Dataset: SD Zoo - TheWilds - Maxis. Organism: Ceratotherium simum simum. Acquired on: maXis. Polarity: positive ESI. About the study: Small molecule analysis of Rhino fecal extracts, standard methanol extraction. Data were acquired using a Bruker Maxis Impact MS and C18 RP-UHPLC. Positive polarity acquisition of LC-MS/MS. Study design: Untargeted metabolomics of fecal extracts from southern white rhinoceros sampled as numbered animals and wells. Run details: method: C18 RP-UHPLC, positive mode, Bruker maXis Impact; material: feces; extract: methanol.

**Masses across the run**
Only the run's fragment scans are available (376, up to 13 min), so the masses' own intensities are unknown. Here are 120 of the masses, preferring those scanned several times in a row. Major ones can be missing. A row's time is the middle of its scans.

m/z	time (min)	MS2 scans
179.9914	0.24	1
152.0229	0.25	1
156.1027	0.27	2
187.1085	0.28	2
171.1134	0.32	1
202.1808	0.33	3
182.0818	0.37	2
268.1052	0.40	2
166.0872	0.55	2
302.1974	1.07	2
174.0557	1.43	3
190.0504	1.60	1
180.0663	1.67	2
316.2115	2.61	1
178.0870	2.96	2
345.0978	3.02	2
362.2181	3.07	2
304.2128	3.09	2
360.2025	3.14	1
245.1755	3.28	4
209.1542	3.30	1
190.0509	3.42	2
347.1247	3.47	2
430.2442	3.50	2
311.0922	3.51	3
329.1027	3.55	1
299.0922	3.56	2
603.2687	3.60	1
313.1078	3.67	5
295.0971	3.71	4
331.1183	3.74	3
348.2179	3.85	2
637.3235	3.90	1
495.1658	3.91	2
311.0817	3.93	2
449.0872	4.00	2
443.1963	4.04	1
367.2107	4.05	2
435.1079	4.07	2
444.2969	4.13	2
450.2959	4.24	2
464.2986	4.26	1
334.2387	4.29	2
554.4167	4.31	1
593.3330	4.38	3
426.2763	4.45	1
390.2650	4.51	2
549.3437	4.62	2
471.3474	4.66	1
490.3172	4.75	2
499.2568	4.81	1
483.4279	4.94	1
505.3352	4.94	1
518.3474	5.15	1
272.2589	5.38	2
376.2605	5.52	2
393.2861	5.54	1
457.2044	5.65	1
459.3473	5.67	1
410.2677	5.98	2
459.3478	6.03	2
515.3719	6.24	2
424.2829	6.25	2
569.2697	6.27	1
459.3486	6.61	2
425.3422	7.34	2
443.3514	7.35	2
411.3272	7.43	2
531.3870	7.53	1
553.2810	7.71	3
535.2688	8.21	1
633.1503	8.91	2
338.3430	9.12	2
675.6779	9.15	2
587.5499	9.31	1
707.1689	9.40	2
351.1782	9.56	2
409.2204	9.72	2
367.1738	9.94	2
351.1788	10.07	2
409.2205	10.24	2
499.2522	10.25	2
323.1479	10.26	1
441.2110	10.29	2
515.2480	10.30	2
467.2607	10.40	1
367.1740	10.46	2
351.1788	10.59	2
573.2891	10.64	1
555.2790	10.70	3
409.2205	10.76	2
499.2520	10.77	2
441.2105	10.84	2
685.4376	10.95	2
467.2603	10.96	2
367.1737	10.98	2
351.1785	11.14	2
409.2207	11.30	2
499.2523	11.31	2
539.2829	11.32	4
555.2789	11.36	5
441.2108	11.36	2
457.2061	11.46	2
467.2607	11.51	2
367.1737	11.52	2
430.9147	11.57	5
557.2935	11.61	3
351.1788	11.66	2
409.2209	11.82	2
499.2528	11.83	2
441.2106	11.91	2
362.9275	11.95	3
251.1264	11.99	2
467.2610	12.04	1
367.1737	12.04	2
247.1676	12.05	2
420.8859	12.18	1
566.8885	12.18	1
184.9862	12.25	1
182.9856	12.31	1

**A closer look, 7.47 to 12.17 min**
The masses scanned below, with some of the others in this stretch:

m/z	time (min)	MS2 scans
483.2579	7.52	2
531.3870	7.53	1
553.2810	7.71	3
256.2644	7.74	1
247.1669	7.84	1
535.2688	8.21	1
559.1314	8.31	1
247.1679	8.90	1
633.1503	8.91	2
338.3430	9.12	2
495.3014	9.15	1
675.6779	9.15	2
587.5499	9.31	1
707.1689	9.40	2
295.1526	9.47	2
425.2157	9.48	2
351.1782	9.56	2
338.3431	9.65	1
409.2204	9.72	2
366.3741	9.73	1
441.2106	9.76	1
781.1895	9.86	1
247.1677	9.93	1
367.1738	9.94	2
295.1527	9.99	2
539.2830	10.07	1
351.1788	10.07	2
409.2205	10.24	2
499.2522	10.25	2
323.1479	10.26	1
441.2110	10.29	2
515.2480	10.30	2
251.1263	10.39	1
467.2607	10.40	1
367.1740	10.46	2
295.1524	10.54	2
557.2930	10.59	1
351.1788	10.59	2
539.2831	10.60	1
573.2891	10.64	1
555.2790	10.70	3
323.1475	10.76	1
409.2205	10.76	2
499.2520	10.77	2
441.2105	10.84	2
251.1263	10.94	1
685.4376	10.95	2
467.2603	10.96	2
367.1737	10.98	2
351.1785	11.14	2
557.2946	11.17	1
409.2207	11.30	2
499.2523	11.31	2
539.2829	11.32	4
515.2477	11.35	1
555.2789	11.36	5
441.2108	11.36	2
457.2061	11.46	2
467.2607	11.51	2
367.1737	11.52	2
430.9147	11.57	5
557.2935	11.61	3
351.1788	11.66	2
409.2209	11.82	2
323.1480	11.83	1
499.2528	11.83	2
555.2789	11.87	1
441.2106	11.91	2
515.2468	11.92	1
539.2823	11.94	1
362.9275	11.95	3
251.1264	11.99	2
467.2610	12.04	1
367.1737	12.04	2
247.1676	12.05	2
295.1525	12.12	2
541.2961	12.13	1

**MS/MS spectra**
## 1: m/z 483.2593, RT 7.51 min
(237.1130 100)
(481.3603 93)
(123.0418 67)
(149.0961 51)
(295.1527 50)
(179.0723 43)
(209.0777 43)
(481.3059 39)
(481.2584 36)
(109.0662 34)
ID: By mass alone: 109.0662 C7H9O+.

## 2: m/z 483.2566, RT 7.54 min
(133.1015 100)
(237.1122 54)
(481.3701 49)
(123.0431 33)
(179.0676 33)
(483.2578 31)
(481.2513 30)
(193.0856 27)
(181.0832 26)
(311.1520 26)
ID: By mass alone: 133.1015 C10H13+.

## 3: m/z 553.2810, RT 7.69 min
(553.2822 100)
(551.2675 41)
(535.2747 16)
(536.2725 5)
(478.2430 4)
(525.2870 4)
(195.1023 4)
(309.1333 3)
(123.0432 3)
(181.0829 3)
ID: Losses from the precursor: H2O to 535.2747, CO to 525.2870.

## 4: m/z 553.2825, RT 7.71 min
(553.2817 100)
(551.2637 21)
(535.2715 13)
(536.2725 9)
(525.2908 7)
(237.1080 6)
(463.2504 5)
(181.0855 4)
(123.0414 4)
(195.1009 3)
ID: Losses from the precursor: H2O to 535.2715, CO to 525.2908.

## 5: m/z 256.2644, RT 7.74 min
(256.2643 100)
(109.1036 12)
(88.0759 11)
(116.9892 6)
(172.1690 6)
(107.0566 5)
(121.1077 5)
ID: Best ion formula, uncertain: C16H34NO+. This scan alone may not settle the call.

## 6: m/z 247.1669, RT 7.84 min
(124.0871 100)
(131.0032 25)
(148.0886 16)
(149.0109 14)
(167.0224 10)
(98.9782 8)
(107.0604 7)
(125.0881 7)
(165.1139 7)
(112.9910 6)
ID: Ion formula C12H19N6+; adduct and structure open. This scan alone may not settle the call. Estimated probability 0.91.
Peak formulas, by exact mass: m/z 107.0604 C6H7N2+; m/z 124.0871 C6H10N3+; m/z 148.0886 C8H10N3+; m/z 165.1139 C8H13N4+

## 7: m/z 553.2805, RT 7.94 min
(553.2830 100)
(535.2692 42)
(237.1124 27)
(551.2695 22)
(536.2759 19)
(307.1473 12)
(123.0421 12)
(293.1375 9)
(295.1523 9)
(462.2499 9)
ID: Best ion formula, uncertain: C30H42NaO8+. This scan alone may not settle the call. Estimated probability 0.75.
Peak formulas, by exact mass: m/z 293.1375 C14H22NaO5+; m/z 295.1523 C14H24NaO5+; m/z 535.2692 C30H40NaO7+; m/z 536.2759 C30H41NaO7+•; m/z 553.2830 C30H42NaO8+ (precursor)

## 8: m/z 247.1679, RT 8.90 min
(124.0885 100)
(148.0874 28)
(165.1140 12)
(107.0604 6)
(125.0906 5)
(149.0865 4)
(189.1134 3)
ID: Best ion formula, uncertain: C12H19N6+. Estimated probability 0.74.
Peak formulas, by exact mass: m/z 107.0604 C6H7N2+; m/z 124.0885 C6H10N3+; m/z 148.0874 C8H10N3+; m/z 165.1140 C8H13N4+

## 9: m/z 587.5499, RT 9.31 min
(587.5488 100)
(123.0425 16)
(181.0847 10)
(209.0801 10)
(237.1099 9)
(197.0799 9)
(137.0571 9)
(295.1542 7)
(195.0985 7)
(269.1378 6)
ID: Best ion formula, uncertain: C36H72N2NaO2+. This ion alone may not settle the call.

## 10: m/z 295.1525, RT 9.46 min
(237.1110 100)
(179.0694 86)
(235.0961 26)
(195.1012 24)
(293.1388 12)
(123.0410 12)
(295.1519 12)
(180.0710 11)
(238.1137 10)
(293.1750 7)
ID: Best ion formula, uncertain: C14H24NaO5+. Estimated probability 0.80.
Chance of each structure for C14H24O5 [M+Na]+: 1,2-bis[(4S)-2,2-dimethyl-1,3-dioxolan-4-yl]but-3-en-2-ol, C=CC(O)(CC1COC(C)(C)O1)C1COC(C)(C)O1: 16%; not listed: 84%
Peak formulas, by exact mass: m/z 179.0694 C8H12NaO3+; m/z 195.1012 C9H16NaO3+; m/z 235.0961 C11H16NaO4+; m/z 295.1519 C14H24NaO5+ (precursor)

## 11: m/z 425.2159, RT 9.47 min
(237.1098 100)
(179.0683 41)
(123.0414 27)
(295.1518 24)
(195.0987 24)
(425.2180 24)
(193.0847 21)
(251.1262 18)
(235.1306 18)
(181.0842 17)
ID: Ion C20H34NaO8+, likely [M+Na]+ of C20H34O8; structure open. Estimated probability 0.89.
Peak formulas, by exact mass: m/z 179.0683 C8H12NaO3+; m/z 181.0842 C8H14NaO3+; m/z 193.0847 C9H14NaO3+; m/z 235.1306 C12H20NaO3+; m/z 251.1262 C12H20NaO4+; m/z 295.1518 C14H24NaO5+; m/z 425.2180 C20H34NaO8+ (precursor)

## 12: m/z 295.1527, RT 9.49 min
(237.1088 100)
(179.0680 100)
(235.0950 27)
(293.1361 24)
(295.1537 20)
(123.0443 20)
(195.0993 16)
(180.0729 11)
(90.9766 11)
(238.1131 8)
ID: Best ion formula, uncertain: C14H24NaO5+. Estimated probability 0.80.
Chance of each structure for C14H24O5 [M+Na]+: 1,2-bis[(4S)-2,2-dimethyl-1,3-dioxolan-4-yl]but-3-en-2-ol, C=CC(O)(CC1COC(C)(C)O1)C1COC(C)(C)O1: 16%; not listed: 84%
Peak formulas, by exact mass: m/z 179.0680 C8H12NaO3+; m/z 195.0993 C9H16NaO3+; m/z 235.0950 C11H16NaO4+; m/z 295.1537 C14H24NaO5+ (precursor)

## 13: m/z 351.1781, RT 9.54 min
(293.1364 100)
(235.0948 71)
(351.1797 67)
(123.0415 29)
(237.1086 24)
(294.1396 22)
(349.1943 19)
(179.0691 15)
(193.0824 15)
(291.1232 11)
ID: Ion C17H28NaO6+, likely [M+Na]+ of C17H28O6; structure open. Estimated probability 0.84.
Peak formulas, by exact mass: m/z 179.0691 C8H12NaO3+; m/z 235.0948 C11H16NaO4+; m/z 291.1232 C14H20NaO5+; m/z 293.1364 C14H22NaO5+; m/z 351.1797 C17H28NaO6+ (precursor)

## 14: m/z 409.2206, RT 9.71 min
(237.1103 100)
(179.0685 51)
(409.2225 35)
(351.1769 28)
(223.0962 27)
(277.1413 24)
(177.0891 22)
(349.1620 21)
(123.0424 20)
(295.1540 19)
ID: Best ion formula, uncertain: C20H34NaO7+. The call may need more than this one scan. Estimated probability 0.68.
Peak formulas, by exact mass: m/z 177.0891 C9H14NaO2+; m/z 179.0685 C8H12NaO3+; m/z 223.0962 C10H16NaO4+; m/z 277.1413 C14H22NaO4+; m/z 295.1540 C14H24NaO5+; m/z 409.2225 C20H34NaO7+ (precursor)

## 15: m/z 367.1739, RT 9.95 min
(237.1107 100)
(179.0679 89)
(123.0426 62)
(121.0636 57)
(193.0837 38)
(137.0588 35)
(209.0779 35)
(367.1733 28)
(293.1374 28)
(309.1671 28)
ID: Ion C17H28NaO7+, likely [M+Na]+ of C17H28O7; structure open. This scan alone may not settle the call. Estimated probability 0.79.
Peak formulas, by exact mass: m/z 121.0636 C6H10NaO+; m/z 193.0837 C9H14NaO3+; m/z 293.1374 C14H22NaO5+; m/z 367.1733 C17H28NaO7+ (precursor)

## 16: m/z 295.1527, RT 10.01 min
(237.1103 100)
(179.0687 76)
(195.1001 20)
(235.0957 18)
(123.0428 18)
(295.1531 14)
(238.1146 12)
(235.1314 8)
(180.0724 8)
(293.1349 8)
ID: Best ion formula, uncertain: C14H24NaO5+. Estimated probability 0.80.
Chance of each structure for C14H24O5 [M+Na]+: 1,2-bis[(4S)-2,2-dimethyl-1,3-dioxolan-4-yl]but-3-en-2-ol, C=CC(O)(CC1COC(C)(C)O1)C1COC(C)(C)O1: 16%; not listed: 84%
Peak formulas, by exact mass: m/z 179.0687 C8H12NaO3+; m/z 195.1001 C9H16NaO3+; m/z 235.0957 C11H16NaO4+; m/z 235.1314 C12H20NaO3+; m/z 295.1531 C14H24NaO5+ (precursor)

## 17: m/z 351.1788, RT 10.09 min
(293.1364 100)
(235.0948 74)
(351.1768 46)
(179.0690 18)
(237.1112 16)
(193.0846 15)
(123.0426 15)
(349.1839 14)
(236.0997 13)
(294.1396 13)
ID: Ion C17H28NaO6+, likely [M+Na]+ of C17H28O6; structure open. Estimated probability 0.83.
Peak formulas, by exact mass: m/z 179.0690 C8H12NaO3+; m/z 193.0846 C9H14NaO3+; m/z 235.0948 C11H16NaO4+; m/z 293.1364 C14H22NaO5+; m/z 351.1768 C17H28NaO6+ (precursor)

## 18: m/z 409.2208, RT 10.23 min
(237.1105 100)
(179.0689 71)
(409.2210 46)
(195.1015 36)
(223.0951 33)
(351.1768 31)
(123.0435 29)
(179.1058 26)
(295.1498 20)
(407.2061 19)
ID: Formula candidates: C20H34NaO7+ 0.14.

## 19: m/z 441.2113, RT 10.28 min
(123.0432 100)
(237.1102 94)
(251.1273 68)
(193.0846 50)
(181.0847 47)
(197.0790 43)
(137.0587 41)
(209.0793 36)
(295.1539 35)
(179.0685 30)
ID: Ion C20H34NaO9+, likely [M+Na]+ of C20H34O9; structure open. This scan alone may not settle the call. Estimated probability 0.79.
Peak formulas, by exact mass: m/z 179.0685 C8H12NaO3+; m/z 181.0847 C8H14NaO3+; m/z 193.0846 C9H14NaO3+; m/z 197.0790 C8H14NaO4+; m/z 209.0793 C9H14NaO4+; m/z 251.1273 C12H20NaO4+; m/z 295.1539 C14H24NaO5+

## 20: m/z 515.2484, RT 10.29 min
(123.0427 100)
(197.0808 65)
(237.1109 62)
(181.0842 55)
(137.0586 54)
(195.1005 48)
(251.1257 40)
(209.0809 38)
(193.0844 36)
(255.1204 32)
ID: Best ion formula, uncertain: C23H40NaO11+. This scan alone may not settle the call. Estimated probability 0.66.
Peak formulas, by exact mass: m/z 181.0842 C8H14NaO3+; m/z 193.0844 C9H14NaO3+; m/z 195.1005 C9H16NaO3+; m/z 197.0808 C8H14NaO4+; m/z 251.1257 C12H20NaO4+; m/z 255.1204 C20H15+

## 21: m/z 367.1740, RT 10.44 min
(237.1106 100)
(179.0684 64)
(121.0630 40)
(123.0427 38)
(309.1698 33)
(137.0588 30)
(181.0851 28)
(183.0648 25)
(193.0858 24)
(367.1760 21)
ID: Ion C17H28NaO7+, likely [M+Na]+ of C17H28O7; structure open. This scan alone may not settle the call. Estimated probability 0.77.
Peak formulas, by exact mass: m/z 121.0630 C6H10NaO+; m/z 179.0684 C8H12NaO3+; m/z 181.0851 C8H14NaO3+; m/z 183.0648 C7H12NaO4+; m/z 193.0858 C9H14NaO3+; m/z 367.1760 C17H28NaO7+ (precursor)

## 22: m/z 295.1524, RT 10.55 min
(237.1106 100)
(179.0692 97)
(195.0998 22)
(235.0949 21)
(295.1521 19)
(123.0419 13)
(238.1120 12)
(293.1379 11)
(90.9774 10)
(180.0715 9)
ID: Best ion formula, uncertain: C14H24NaO5+. Estimated probability 0.80.
Chance of each structure for C14H24O5 [M+Na]+: 1,2-bis[(4S)-2,2-dimethyl-1,3-dioxolan-4-yl]but-3-en-2-ol, C=CC(O)(CC1COC(C)(C)O1)C1COC(C)(C)O1: 16%; not listed: 84%
Peak formulas, by exact mass: m/z 179.0692 C8H12NaO3+; m/z 195.0998 C9H16NaO3+; m/z 235.0949 C11H16NaO4+; m/z 295.1521 C14H24NaO5+ (precursor)

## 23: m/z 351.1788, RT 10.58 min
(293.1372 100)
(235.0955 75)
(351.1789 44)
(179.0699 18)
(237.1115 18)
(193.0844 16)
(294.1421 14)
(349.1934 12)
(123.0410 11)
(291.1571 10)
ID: Ion C17H28NaO6+, likely [M+Na]+ of C17H28O6; structure open. Estimated probability 0.84.
Peak formulas, by exact mass: m/z 179.0699 C8H12NaO3+; m/z 193.0844 C9H14NaO3+; m/z 235.0955 C11H16NaO4+; m/z 291.1571 C15H24NaO4+; m/z 293.1372 C14H22NaO5+; m/z 351.1789 C17H28NaO6+ (precursor)

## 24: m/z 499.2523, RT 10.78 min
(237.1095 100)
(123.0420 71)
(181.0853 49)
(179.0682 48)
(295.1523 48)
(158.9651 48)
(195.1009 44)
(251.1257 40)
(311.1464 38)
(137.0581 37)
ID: Best ion formula, uncertain: C23H40NaO10+. This scan alone may not settle the call. Estimated probability 0.72.
Peak formulas, by exact mass: m/z 179.0682 C8H12NaO3+; m/z 181.0853 C8H14NaO3+; m/z 195.1009 C9H16NaO3+; m/z 251.1257 C12H20NaO4+; m/z 295.1523 C14H24NaO5+

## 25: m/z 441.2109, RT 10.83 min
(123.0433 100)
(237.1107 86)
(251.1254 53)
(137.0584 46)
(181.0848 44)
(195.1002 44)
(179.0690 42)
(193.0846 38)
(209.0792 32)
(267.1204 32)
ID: Ion C20H34NaO9+, likely [M+Na]+ of C20H34O9; structure open. This scan alone may not settle the call. Estimated probability 0.80.
Peak formulas, by exact mass: m/z 179.0690 C8H12NaO3+; m/z 181.0848 C8H14NaO3+; m/z 193.0846 C9H14NaO3+; m/z 195.1002 C9H16NaO3+; m/z 209.0792 C9H14NaO4+; m/z 267.1204 C12H20NaO5+

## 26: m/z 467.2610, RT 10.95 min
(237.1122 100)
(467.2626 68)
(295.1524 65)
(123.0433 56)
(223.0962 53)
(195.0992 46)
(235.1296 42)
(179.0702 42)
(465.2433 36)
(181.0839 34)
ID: Unassigned.

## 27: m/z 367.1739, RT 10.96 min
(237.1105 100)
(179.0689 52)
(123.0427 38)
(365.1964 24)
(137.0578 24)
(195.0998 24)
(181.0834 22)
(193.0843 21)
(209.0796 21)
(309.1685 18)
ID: Ion C17H28NaO7+, likely [M+Na]+ of C17H28O7; structure open. This scan alone may not settle the call. Estimated probability 0.79.
Peak formulas, by exact mass: m/z 179.0689 C8H12NaO3+; m/z 193.0843 C9H14NaO3+; m/z 195.0998 C9H16NaO3+; m/z 209.0796 C9H14NaO4+; m/z 309.1685 C15H26NaO5+

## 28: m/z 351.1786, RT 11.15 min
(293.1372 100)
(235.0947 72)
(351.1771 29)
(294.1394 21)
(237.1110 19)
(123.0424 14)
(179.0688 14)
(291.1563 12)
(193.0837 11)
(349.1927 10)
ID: Ion C17H28NaO6+, likely [M+Na]+ of C17H28O6; structure open. Estimated probability 0.84.
Peak formulas, by exact mass: m/z 179.0688 C8H12NaO3+; m/z 193.0837 C9H14NaO3+; m/z 235.0947 C11H16NaO4+; m/z 293.1372 C14H22NaO5+; m/z 351.1771 C17H28NaO6+ (precursor)

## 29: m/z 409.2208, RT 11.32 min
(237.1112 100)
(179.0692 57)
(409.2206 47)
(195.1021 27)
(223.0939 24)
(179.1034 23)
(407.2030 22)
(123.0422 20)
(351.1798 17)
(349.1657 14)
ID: Best ion formula, uncertain: C20H34NaO7+. The call may need more than this one scan. Estimated probability 0.66.
Peak formulas, by exact mass: m/z 179.0692 C8H12NaO3+; m/z 195.1021 C11H15O3+; m/z 349.1657 C17H26NaO6+; m/z 351.1798 C17H28NaO6+; m/z 409.2206 C20H34NaO7+ (precursor)

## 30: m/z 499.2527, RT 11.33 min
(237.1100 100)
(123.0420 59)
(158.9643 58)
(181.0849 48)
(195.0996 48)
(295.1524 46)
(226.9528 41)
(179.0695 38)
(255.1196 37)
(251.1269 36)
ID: Best ion formula, uncertain: C23H40NaO10+. This scan alone may not settle the call. Estimated probability 0.72.
Peak formulas, by exact mass: m/z 179.0695 C8H12NaO3+; m/z 181.0849 C8H14NaO3+; m/z 195.0996 C9H16NaO3+; m/z 251.1269 C12H20NaO4+; m/z 255.1196 C20H15+; m/z 295.1524 C14H24NaO5+

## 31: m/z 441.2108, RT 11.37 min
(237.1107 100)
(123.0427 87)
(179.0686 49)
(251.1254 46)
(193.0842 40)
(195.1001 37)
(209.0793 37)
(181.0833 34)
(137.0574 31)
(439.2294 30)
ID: Ion C20H34NaO9+, likely [M+Na]+ of C20H34O9; structure open. This scan alone may not settle the call. Estimated probability 0.80.
Peak formulas, by exact mass: m/z 179.0686 C8H12NaO3+; m/z 193.0842 C9H14NaO3+; m/z 195.1001 C9H16NaO3+; m/z 209.0793 C9H14NaO4+

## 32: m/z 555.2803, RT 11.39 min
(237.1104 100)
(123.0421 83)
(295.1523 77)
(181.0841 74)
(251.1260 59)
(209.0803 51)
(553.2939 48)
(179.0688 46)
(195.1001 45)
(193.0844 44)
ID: Formula candidates: C26H44NaO11+ 0.11.

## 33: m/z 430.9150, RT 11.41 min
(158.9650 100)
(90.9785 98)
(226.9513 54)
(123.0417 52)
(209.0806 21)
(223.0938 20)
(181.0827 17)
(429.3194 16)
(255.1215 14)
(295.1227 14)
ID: Reads as salt cluster ion. This scan alone may not settle the call. Estimated probability 0.81.

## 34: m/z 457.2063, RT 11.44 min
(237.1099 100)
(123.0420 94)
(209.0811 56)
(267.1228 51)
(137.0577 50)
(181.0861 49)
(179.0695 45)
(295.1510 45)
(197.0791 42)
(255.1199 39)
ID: Ion C20H34NaO10+, likely [M+Na]+ of C20H34O10; structure open. This scan alone may not settle the call. Estimated probability 0.79.
Peak formulas, by exact mass: m/z 179.0695 C8H12NaO3+; m/z 197.0791 C8H14NaO4+

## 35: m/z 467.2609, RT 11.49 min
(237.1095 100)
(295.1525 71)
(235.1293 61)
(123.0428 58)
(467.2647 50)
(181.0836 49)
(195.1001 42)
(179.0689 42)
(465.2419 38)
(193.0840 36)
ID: Unknown.

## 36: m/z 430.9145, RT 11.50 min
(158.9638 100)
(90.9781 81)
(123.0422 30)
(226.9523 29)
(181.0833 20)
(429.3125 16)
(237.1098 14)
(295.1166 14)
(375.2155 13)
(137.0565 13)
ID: Reads as salt cluster ion. This scan alone may not settle the call. Estimated probability 0.74.

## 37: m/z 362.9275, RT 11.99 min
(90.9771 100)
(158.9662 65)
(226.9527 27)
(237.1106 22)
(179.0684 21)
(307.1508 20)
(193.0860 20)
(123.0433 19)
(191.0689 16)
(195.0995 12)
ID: Reads as salt cluster ion. This scan alone may not settle the call. Estimated probability 0.71.

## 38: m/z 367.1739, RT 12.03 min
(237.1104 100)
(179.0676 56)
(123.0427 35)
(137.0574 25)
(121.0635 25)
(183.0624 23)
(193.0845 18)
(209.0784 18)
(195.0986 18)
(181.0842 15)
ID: Ion C17H28NaO7+, likely [M+Na]+ of C17H28O7; structure open. Estimated probability 0.82.
Peak formulas, by exact mass: m/z 121.0635 C6H10NaO+; m/z 181.0842 C8H14NaO3+; m/z 193.0845 C9H14NaO3+

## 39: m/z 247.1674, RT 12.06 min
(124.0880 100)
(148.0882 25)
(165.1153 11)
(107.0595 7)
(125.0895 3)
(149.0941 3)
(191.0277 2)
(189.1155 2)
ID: Best ion formula, uncertain: C12H19N6+. Estimated probability 0.74.
Peak formulas, by exact mass: m/z 124.0880 C6H10N3+; m/z 148.0882 C8H10N3+; m/z 165.1153 C8H13N4+

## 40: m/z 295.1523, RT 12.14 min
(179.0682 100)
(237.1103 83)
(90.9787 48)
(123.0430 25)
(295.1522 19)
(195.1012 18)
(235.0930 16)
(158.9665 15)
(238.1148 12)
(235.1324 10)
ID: Best ion formula, uncertain: C14H24NaO5+. Estimated probability 0.58.
Peak formulas, by exact mass: m/z 90.9787 C3NaO2+; m/z 179.0682 C8H12NaO3+; m/z 195.1012 C9H16NaO3+; m/z 235.1324 C12H20NaO3+; m/z 295.1522 C14H24NaO5+ (precursor)

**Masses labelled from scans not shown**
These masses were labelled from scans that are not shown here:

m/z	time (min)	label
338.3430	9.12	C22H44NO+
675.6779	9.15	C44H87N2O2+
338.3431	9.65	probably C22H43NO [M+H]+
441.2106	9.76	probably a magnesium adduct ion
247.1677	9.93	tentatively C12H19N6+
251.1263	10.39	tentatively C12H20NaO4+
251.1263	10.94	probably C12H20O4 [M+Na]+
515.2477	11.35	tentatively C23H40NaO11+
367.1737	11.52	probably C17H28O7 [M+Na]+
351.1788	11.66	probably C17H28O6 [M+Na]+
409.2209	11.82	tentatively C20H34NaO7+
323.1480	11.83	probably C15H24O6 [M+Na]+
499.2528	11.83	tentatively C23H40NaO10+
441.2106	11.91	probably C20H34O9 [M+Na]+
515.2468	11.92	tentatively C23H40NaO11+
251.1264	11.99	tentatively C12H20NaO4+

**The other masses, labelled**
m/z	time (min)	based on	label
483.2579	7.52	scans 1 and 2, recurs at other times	unknown (perhaps background, or a peak's tail)
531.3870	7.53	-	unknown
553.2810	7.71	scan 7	tentatively C30H42NaO8+
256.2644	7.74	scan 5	tentatively C16H34NO+
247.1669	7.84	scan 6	probably C12H19N6+
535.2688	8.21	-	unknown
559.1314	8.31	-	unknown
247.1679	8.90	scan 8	tentatively C12H19N6+
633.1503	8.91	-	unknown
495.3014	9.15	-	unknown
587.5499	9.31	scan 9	tentatively C36H72N2NaO2+
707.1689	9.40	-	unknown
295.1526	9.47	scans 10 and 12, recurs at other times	tentatively C14H24NaO5+ (perhaps background, or a peak's tail)
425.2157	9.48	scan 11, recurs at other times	probably C20H34O8 [M+Na]+ (perhaps background, or a peak's tail)
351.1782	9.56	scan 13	probably C17H28O6 [M+Na]+
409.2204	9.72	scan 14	tentatively C20H34NaO7+
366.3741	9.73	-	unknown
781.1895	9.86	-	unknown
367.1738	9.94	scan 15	probably C17H28O7 [M+Na]+
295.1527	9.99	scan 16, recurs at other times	tentatively C14H24NaO5+ (perhaps background, or a peak's tail)
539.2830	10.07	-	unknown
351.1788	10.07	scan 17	probably C17H28O6 [M+Na]+
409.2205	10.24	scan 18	unknown
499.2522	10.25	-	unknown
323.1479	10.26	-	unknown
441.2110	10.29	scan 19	probably C20H34O9 [M+Na]+
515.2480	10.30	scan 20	tentatively C23H40NaO11+
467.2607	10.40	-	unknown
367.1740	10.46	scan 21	probably C17H28O7 [M+Na]+
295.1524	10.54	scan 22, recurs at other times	tentatively C14H24NaO5+ (perhaps background, or a peak's tail)
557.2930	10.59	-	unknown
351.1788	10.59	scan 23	probably C17H28O6 [M+Na]+
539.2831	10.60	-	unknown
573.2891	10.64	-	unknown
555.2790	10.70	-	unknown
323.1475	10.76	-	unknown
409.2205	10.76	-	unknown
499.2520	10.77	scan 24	tentatively C23H40NaO10+
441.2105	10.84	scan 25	probably C20H34O9 [M+Na]+
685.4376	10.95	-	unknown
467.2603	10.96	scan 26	unknown
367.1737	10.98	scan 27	probably C17H28O7 [M+Na]+
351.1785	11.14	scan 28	probably C17H28O6 [M+Na]+
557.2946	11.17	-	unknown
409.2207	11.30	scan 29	tentatively C20H34NaO7+
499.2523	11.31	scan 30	tentatively C23H40NaO10+
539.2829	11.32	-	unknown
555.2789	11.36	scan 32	unknown
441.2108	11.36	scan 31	probably C20H34O9 [M+Na]+
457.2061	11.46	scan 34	probably C20H34O10 [M+Na]+
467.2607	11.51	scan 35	unknown
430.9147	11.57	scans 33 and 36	probably a salt cluster ion
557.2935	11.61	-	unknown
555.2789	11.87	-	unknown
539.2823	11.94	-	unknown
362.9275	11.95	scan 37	probably a salt cluster ion
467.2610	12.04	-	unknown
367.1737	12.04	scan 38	probably C17H28O7 [M+Na]+
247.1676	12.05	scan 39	tentatively C12H19N6+
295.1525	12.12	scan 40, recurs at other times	tentatively C14H24NaO5+ (perhaps background, or a peak's tail)
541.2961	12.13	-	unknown